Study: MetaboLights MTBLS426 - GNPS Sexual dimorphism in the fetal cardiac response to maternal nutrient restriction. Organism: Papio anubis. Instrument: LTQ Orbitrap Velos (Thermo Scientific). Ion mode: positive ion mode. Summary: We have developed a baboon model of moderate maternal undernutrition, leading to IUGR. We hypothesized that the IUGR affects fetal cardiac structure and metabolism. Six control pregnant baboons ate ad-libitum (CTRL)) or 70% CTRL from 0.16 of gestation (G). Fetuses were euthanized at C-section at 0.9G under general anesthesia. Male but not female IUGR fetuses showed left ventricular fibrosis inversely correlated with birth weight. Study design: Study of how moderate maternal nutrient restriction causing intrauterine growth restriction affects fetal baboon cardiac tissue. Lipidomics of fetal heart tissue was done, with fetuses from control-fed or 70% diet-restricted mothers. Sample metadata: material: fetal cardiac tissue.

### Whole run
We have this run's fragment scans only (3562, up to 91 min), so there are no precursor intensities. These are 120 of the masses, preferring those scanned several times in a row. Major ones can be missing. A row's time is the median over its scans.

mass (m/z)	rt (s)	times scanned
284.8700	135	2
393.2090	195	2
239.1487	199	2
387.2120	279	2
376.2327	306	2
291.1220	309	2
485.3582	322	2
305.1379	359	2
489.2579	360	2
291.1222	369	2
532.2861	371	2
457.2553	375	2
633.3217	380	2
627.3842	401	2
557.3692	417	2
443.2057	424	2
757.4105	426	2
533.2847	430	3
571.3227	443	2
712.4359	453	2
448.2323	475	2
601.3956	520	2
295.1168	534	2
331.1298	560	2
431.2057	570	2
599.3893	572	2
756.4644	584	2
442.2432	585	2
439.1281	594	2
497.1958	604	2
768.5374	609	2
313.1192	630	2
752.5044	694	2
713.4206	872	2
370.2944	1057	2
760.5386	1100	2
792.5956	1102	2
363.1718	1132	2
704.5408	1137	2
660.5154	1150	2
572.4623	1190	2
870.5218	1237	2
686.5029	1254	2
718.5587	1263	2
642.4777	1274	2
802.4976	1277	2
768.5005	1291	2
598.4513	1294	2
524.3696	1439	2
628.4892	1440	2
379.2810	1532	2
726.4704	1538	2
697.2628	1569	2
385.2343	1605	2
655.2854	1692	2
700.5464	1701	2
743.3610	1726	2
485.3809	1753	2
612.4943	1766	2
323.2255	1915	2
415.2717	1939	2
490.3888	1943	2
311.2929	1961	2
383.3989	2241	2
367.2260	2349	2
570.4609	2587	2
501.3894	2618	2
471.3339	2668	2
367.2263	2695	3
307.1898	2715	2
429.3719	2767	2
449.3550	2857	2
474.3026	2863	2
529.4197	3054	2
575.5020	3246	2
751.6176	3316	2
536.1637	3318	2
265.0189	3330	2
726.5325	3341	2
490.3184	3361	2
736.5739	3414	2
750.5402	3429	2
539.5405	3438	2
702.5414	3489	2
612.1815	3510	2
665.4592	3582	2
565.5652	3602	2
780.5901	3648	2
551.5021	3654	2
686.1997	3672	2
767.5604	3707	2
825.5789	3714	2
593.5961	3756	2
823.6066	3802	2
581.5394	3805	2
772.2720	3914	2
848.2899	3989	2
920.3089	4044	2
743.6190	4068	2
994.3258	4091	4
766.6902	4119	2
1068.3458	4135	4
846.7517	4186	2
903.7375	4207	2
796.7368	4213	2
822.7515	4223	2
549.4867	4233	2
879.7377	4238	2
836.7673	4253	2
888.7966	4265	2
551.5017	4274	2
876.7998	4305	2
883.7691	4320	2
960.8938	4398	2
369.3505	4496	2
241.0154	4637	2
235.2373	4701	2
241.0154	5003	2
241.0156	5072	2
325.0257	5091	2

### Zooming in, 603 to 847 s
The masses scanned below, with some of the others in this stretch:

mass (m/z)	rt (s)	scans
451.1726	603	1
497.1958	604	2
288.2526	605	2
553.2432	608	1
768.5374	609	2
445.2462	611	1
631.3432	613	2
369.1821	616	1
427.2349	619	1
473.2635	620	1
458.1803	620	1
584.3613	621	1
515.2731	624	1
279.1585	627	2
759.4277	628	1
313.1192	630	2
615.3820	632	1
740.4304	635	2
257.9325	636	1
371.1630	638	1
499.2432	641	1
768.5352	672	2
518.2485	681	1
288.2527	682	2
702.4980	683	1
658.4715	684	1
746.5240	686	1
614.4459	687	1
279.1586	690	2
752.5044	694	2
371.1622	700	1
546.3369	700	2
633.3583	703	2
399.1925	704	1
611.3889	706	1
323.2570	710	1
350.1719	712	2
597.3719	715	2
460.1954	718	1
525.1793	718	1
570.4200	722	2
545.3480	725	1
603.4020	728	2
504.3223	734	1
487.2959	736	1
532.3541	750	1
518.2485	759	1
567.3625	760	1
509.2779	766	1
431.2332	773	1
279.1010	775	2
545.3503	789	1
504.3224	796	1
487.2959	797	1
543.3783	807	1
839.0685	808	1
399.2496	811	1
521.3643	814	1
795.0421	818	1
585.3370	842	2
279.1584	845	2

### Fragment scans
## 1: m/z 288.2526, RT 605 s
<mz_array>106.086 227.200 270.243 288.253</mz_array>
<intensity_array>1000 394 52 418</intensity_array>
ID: [M+H]+ of C16H33NO3; probably Lauryl diethanolamide, CCCCCCCCCCCC(=O)N(CCO)CCO or a near isomer.
Peak assignments: 106.086 = C4H12NO2+ loss of C12H22O; 227.200 = C14H27O2+ loss of C2H7NO; 270.243 = C16H32NO2+ loss of H2O; 288.253 = precursor
Chance of each structure for C16H33NO3 [M+H]+: Lauryl diethanolamide, CCCCCCCCCCCC(=O)N(CCO)CCO 45%; none of these 55%

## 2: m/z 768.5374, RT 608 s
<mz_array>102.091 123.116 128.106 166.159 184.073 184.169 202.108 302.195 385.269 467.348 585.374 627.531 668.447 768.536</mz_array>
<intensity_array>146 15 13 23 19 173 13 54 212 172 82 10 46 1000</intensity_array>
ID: Low-mass fragments fit 166.159 C11H20N+, 123.116 C9H15+.

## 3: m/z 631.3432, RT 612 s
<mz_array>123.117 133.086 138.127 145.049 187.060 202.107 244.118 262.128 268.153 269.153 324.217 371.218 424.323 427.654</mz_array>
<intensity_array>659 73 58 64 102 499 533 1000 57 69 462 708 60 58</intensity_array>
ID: Low-mass fragments fit 138.127 C9H16N+, 133.086 C6H13O3+, 123.117 C9H15+. Ranked ion formulas (unconfirmed): C30H51N2O12+ 0.12.

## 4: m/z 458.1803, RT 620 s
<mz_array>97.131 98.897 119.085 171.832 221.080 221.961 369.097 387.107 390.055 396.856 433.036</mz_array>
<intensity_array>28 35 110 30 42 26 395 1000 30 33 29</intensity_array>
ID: Ranked ion formulas (unconfirmed): C24H28NO8+ 0.83. Assuming C24H28NO8+: assigned ions: 387.107 C20H19O8+, 369.097 C20H17O7+, 221.080 C12H13O4+, 119.085 C9H11+.

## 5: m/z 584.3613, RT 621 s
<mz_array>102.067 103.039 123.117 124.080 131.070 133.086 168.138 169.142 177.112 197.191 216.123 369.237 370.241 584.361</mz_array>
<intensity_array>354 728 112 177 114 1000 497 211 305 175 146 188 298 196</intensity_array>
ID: Low-mass fragments fit 133.086 C6H13O3+, 131.070 C6H11O3+, 123.117 C9H15+, 103.039 C4H7O3+. Commonly read as 133.086 (polyethylene glycol unit), though other structures fit.

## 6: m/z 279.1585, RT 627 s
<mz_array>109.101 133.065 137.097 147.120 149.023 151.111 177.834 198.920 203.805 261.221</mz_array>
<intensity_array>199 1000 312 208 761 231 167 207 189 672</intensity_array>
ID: C16H23O4+; most likely C16H22O4 as [M+H]+. No structure assigned.
Peak assignments: 109.101 = C8H13+ loss of C8H10O4; 133.065 = C9H9O+ loss of C7H14O3; 149.023 = C8H5O3+ loss of C8H18O; 151.111 = C10H15O+ loss of C6H8O3
Chance of each structure for C16H22O4 [M+H]+: Octyl hydrogen phthalate, CCCCCCCCOC(=O)c1ccccc1C(=O)O 18%; none of these 82%

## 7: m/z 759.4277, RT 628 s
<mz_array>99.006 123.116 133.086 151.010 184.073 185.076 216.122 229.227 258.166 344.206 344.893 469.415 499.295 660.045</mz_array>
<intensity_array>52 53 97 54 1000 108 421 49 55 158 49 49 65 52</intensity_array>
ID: Low-mass fragments fit 133.086 C6H13O3+, 123.116 C9H15+.

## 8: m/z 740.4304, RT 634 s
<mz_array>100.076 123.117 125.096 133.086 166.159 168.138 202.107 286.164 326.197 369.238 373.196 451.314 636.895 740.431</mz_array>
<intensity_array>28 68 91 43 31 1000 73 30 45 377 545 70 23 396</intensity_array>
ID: Low-mass fragments fit 168.138 C10H18NO+, 125.096 C8H13O+, 123.117 C9H15+.

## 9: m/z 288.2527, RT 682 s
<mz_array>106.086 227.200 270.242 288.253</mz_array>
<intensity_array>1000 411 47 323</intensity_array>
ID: [M+H]+ of C16H33NO3; probably Lauryl diethanolamide, CCCCCCCCCCCC(=O)N(CCO)CCO or a near isomer. Likely class: Fatty Acyls.
Peak assignments: 106.086 = C4H12NO2+ loss of C12H22O; 227.200 = C14H27O2+ loss of C2H7NO; 270.242 = C16H32NO2+ loss of H2O; 288.253 = precursor
Chance of each structure for C16H33NO3 [M+H]+: Lauryl diethanolamide, CCCCCCCCCCCC(=O)N(CCO)CCO 45%; none of these 55%

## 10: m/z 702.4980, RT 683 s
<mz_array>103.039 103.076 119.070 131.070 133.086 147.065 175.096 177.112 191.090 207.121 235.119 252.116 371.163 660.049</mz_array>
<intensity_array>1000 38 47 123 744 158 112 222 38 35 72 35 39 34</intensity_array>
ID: C34H72NO13+; most likely C34H68O13 as [M+NH4]+. No structure assigned. Likely class: Carboxylic acids and derivatives.
Peak assignments: 103.039 = C4H7O3+; 119.070 = C5H11O3+; 131.070 = C6H11O3+; 133.086 = C6H13O3+; 147.065 = C6H11O4+; 175.096 = C8H15O4+; 177.112 = C8H17O4+
Chance of each structure for C34H68O13 [M+NH4]+: CCCCCCCCOCCOCCOCCOCCOCCOCCOCCOCCOCCOCCOCC(=O)OC(C)(C)C 19%; CCCCCCCCCCCCOCCOCCOCCOCCOCCOCCOCCOCCOCCOCCOCC(=O)O 10%; CCCCCCCCCCCCOC(=O)COCCOCCOCCOCCOCCOCCOCCOCCOCCOCCO (in silico) 3%; none of these 68%

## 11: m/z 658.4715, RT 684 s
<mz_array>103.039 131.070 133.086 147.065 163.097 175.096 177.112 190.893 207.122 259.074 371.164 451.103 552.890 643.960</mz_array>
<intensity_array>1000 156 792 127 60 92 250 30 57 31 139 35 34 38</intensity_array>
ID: C32H68NO12+; most likely C32H64O12 as [M+NH4]+. No structure assigned. Likely class: Carboxylic acids and derivatives.
Peak assignments: 103.039 = C4H7O3+; 131.070 = C6H11O3+; 133.086 = C6H13O3+; 147.065 = C6H11O4+; 175.096 = C8H15O4+; 177.112 = C8H17O4+; 207.122 = C9H19O5+
Chance of each structure for C32H64O12 [M+NH4]+: CCCCCCCCCCCCOCCOCCOCCOCCOCCOCCOCCOCCOCCOCC(=O)O 16%; CCCCCCCCOCCOCCOCCOCCOCCOCCOCCOCCOCCOCC(=O)OC(C)(C)C 13%; CCCCCCCCCCCCOC(=O)COCCOCCOCCOCCOCCOCCOCCOCCOCCO (in silico) 4%; none of these 67%

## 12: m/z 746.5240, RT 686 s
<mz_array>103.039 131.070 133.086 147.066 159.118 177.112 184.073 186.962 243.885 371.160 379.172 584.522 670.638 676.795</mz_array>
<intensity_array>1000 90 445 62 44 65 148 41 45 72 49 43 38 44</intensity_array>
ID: C36H76NO14+; most likely C36H72O14 as [M+NH4]+. No structure assigned.
Peak assignments: 103.039 = C4H7O3+; 131.070 = C6H11O3+; 133.086 = C6H13O3+; 147.066 = C6H11O4+; 177.112 = C8H17O4+
Chance of each structure for C36H72O14 [M+NH4]+: CCCCCCCCCCCCOCCOCCOCCOCCOCCOCCOCCOCCOCCOCCOCCOCC(=O)O 15%; CCCCCCCCOCCOCCOCCOCCOCCOCCOCCOCCOCCOCCOCCOCC(=O)OC(C)(C)C 15%; none of these 70%

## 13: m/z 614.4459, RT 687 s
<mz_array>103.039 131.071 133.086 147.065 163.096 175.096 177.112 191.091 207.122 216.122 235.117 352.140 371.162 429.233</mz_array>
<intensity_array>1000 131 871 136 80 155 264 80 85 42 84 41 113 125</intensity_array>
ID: C30H64NO11+; most likely C30H60O11 as [M+NH4]+. No structure assigned. Likely class: Carboxylic acids and derivatives.
Peak assignments: 103.039 = C4H7O3+; 131.071 = C6H11O3+; 133.086 = C6H13O3+; 147.065 = C6H11O4+; 163.096 = C7H15O4+; 175.096 = C8H15O4+; 177.112 = C8H17O4+; 191.091 = C8H15O5+; 207.122 = C9H19O5+; 216.122 = C10H18NO4+; 235.117 = C10H19O6+; 429.233 = C18H37O11+ loss of C12H27N
Chance of each structure for C30H60O11 [M+NH4]+: CCCCCCCCCCCCOCCOCCOCCOCCOCCOCCOCCOCCOCC(=O)O 23%; CCCCCCCCOCCOCCOCCOCCOCCOCCOCCOCCOCC(=O)OC(C)(C)C 19%; none of these 58%

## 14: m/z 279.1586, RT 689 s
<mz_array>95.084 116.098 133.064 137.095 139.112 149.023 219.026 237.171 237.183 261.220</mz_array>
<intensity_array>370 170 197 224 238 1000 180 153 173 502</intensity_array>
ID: C16H23O4+; most likely C16H22O4 as [M+H]+. No structure assigned. Likely class: Benzene and substituted derivatives.
Peak assignments: 95.084 = C7H11+ loss of C9H12O4; 133.064 = C9H9O+ loss of C7H14O3; 137.095 = C9H13O+ loss of C7H10O3; 139.112 = C9H15O+ loss of C7H8O3; 149.023 = C8H5O3+ loss of C8H18O

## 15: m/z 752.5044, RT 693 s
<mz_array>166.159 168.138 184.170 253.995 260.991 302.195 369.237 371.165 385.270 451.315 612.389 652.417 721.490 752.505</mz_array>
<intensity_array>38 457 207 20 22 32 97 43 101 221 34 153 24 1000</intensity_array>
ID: Low-mass fragments fit 168.138 C10H18NO+, 166.159 C11H20N+.

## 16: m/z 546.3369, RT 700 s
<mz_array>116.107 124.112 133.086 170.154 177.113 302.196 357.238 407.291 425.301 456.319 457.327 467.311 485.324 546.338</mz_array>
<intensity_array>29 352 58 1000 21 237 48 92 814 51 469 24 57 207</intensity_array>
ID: Low-mass fragments fit 170.154 C10H20NO+, 133.086 C6H13O3+, 124.112 C8H14N+. Ranked ion formulas (unconfirmed): C26H48N3O9+ 0.13.

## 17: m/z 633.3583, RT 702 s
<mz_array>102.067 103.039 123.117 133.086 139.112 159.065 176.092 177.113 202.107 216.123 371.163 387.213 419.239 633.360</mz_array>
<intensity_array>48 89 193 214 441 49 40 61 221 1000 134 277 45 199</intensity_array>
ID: Low-mass fragments fit 139.112 C9H15O+, 133.086 C6H13O3+, 123.117 C9H15+, 103.039 C4H7O3+. Commonly read as 133.086 (polyethylene glycol unit), though other structures fit.

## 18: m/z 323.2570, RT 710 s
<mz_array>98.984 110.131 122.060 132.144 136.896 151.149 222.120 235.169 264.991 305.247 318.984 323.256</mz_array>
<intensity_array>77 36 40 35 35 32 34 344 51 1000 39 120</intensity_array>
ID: The ion is C20H35O3+.
Peak assignments: 235.169 = C15H23O2+ loss of C5H12O; 305.247 = C20H33O2+ loss of H2O; 323.256 = precursor

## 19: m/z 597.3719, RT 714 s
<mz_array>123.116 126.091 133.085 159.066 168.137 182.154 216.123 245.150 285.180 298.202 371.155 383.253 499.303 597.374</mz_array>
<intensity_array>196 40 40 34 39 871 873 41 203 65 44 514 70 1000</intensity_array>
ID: Low-mass fragments fit 123.116 C9H15+. Ranked ion formulas (unconfirmed): C31H53N2O9+ 0.14.

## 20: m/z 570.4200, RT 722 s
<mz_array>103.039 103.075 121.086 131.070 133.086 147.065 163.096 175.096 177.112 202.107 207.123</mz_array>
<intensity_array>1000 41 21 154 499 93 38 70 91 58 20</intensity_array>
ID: C28H60NO10+; most likely C28H56O10 as [M+NH4]+. No structure assigned.
Peak assignments: 103.039 = C4H7O3+; 103.075 = C5H11O2+; 131.070 = C6H11O3+; 133.086 = C6H13O3+; 147.065 = C6H11O4+; 175.096 = C8H15O4+; 177.112 = C8H17O4+; 202.107 = C9H16NO4+
Chance of each structure for C28H56O10 [M+NH4]+: CCCCCCCCOCCOCCOCCOCCOCCOCCOCCOCC(=O)OC(C)(C)C 6%; CCCCCCCCCCCCOCCOCCOCCOCCOCCOCCOCCOCC(=O)O 6%; CCCCCCCCCCCCOC(=O)COCCOCCOCCOCCOCCOCCOCCO (in silico) 3%; none of these 85%

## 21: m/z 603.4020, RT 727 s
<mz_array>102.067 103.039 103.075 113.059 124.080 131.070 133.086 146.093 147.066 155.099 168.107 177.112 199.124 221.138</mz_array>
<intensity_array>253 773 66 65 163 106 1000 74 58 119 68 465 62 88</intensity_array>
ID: Low-mass fragments fit 133.086 C6H13O3+, 131.070 C6H11O3+, 103.075 C5H11O2+, 103.039 C4H7O3+. Commonly read as 133.086 (polyethylene glycol unit), though other structures fit.

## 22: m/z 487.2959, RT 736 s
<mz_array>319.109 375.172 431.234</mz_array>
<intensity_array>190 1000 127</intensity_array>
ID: C29H44O4P+; most likely C29H43O4P as [M+H]+. No structure assigned. Likely class: Organic phosphoric acids and derivatives.
Peak assignments: 319.109 = C17H20O4P+ loss of C12H24; 375.172 = C21H28O4P+ loss of C8H16; 431.234 = C25H36O4P+ loss of C4H8
Chance of each structure for C29H43O4P [M+H]+: CC(C)(C)c1cc2c(c(C(C)(C)C)c1)OP(=O)(O)Oc1c(cc(C(C)(C)C)cc1C(C)(C)C)C2 33%; CC(C)(C)c1ccc2c(C(C)(C)C)c1Cc1c(C(C)(C)C)ccc(c1C(C)(C)C)OP(=O)(O)O2 4%; COP1(=O)Oc2c(cc(C(C)(C)C)cc2C(C)(C)C)-c2cc(C(C)(C)C)cc(C(C)(C)C)c2O1 4%; CC(C)(C)c1cc2c(c(C(C)(C)C)c1)Cc1c(cc(C(C)(C)C)cc1C(C)(C)C)OP(=O)(O)O2 4%; none of these 55%

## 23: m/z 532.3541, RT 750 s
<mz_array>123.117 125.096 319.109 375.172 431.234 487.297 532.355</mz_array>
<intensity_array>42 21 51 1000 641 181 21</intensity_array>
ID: Mass differences fit C2H7N to 487.297. Ranked ion formulas (unconfirmed): C31H51NO4P+ 0.41.

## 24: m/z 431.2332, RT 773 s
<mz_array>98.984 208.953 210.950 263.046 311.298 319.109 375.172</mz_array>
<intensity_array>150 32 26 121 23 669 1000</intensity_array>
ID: Mass differences fit C4H8 to 375.172. Ranked ion formulas (unconfirmed): C25H36O4P+ 0.32.

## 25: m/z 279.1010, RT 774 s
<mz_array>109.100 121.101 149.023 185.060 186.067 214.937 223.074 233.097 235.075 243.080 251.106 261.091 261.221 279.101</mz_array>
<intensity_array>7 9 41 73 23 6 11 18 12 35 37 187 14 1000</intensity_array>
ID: The ion is C18H15O3+.
Peak assignments: 149.023 = C8H5O3+ loss of C10H10; 185.060 = C12H9O2+ loss of C6H6O; 186.067 = C12H10O2+•; 233.097 = C17H13O+ loss of CH2O2; 235.075 = C16H11O2+ loss of C2H4O; 243.080 = C18H11O+ loss of 2 H2O; 251.106 = C17H15O2+ loss of CO; 261.091 = C18H13O2+ loss of H2O; 279.101 = precursor

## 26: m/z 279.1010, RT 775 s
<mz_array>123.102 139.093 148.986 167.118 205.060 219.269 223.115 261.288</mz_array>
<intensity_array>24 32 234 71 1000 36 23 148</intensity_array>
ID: The ion is C18H15O3+. This scan alone may not settle the call. Some main peaks are unassigned, so the spectrum may be mixed.

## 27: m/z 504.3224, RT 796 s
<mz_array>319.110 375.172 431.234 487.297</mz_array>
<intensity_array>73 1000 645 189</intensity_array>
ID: Best ion formula, uncertain: C29H47NO4P+.
Peak assignments: 319.110 = C17H20O4P+ loss of C12H27N; 375.172 = C21H28O4P+ loss of C8H19N; 431.234 = C25H36O4P+ loss of C4H11N; 487.297 = C29H44O4P+ loss of NH3
Chance of each structure for C29H43O4P [M+NH4]+: CC(C)(C)c1cc2c(c(C(C)(C)C)c1)OP(=O)(O)Oc1c(cc(C(C)(C)C)cc1C(C)(C)C)C2 29%; none of these 71%

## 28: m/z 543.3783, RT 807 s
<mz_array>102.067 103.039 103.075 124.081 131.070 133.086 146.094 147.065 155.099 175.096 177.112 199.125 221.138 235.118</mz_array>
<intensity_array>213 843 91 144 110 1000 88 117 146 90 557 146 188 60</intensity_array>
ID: Low-mass fragments fit 133.086 C6H13O3+, 131.070 C6H11O3+, 103.075 C5H11O2+, 103.039 C4H7O3+. Commonly read as 133.086 (polyethylene glycol unit), though other structures fit. Ranked ion formulas (unconfirmed): C30H56O6P+ 0.31.

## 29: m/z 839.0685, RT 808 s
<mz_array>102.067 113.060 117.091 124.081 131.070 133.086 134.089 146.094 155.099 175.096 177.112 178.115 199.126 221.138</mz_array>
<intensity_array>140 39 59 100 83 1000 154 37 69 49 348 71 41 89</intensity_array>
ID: Low-mass fragments fit 133.086 C6H13O3+, 131.070 C6H11O3+, 117.091 C6H13O2+. Commonly read as 133.086 (polyethylene glycol unit), though other structures fit.

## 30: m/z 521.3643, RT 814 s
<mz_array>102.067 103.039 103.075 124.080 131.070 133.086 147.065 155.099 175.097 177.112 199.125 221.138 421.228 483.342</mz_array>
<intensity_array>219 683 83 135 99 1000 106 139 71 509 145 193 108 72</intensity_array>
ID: Low-mass fragments fit 133.086 C6H13O3+, 131.070 C6H11O3+, 103.075 C5H11O2+, 103.039 C4H7O3+. Commonly read as 133.086 (polyethylene glycol unit), though other structures fit.

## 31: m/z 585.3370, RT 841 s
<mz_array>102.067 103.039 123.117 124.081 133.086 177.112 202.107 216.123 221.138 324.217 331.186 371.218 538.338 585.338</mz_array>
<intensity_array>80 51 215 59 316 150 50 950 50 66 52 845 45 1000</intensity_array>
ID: Low-mass fragments fit 133.086 C6H13O3+, 123.117 C9H15+, 103.039 C4H7O3+. Commonly read as 133.086 (polyethylene glycol unit), though other structures fit. Ranked ion formulas (unconfirmed): C29H49N2O10+ 0.34.

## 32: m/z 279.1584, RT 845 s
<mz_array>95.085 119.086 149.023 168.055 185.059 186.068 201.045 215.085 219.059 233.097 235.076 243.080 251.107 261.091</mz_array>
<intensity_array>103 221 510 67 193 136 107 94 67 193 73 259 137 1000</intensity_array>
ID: Best ion formula, uncertain: C16H23O4+.

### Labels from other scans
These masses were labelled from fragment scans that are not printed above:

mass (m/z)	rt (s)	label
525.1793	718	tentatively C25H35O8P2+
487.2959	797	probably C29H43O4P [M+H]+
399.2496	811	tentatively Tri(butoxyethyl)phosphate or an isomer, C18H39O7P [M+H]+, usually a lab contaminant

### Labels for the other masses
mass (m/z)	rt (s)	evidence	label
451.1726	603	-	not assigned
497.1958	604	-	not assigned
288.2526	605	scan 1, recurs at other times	likely Lauryl diethanolamide or an isomer, C16H33NO3 [M+H]+, usually a lab contaminant (perhaps background, or a peak's tail)
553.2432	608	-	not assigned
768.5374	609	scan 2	not assigned
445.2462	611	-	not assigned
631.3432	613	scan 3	not assigned
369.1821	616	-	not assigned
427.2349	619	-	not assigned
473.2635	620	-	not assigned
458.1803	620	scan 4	not assigned
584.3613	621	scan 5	not assigned
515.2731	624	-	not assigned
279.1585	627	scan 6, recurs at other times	probably C16H22O4 [M+H]+ (perhaps background, or a peak's tail)
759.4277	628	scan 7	not assigned
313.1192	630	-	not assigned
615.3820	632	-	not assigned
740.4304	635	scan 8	not assigned
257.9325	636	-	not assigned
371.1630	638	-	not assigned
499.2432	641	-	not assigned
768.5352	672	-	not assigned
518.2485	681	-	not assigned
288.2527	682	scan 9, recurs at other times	likely Lauryl diethanolamide or an isomer, C16H33NO3 [M+H]+, usually a lab contaminant (perhaps background, or a peak's tail)
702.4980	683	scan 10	probably C34H68O13 [M+NH4]+
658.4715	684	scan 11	probably C32H64O12 [M+NH4]+
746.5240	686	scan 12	probably C36H72O14 [M+NH4]+
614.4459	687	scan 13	probably C30H60O11 [M+NH4]+
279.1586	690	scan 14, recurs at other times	probably C16H22O4 [M+H]+ (perhaps background, or a peak's tail)
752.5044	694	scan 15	not assigned
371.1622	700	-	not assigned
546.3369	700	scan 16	not assigned
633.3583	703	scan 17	not assigned
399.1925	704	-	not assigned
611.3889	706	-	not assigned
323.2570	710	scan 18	C20H35O3+
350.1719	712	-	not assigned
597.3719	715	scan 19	not assigned
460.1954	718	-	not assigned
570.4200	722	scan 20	probably C28H56O10 [M+NH4]+
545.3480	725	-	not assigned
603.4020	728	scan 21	not assigned
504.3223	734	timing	probably [M+NH4]+ of the molecule that gives 487.2959 (C29H43O4P)
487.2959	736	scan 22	probably C29H43O4P [M+H]+
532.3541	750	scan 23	not assigned
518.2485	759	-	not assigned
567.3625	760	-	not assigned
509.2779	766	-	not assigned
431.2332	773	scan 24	not assigned
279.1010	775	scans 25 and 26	C18H15O3+
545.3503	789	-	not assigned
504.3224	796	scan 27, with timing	probably [M+NH4]+ of the molecule that gives 487.2959 (C29H43O4P)
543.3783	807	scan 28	not assigned
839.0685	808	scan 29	not assigned
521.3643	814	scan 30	not assigned
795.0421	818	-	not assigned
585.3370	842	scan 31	not assigned
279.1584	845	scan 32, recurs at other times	tentatively C16H23O4+ (perhaps background, or a peak's tail)

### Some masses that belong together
- At 736 s, 2 masses probably come from one molecule, C29H43O4P: 487.2959 [M+H]+ and 504.3223 [M+NH4]+.
- At 797 s, 2 masses probably come from one molecule, C29H43O4P: 487.2959 [M+H]+ and 504.3224 [M+NH4]+.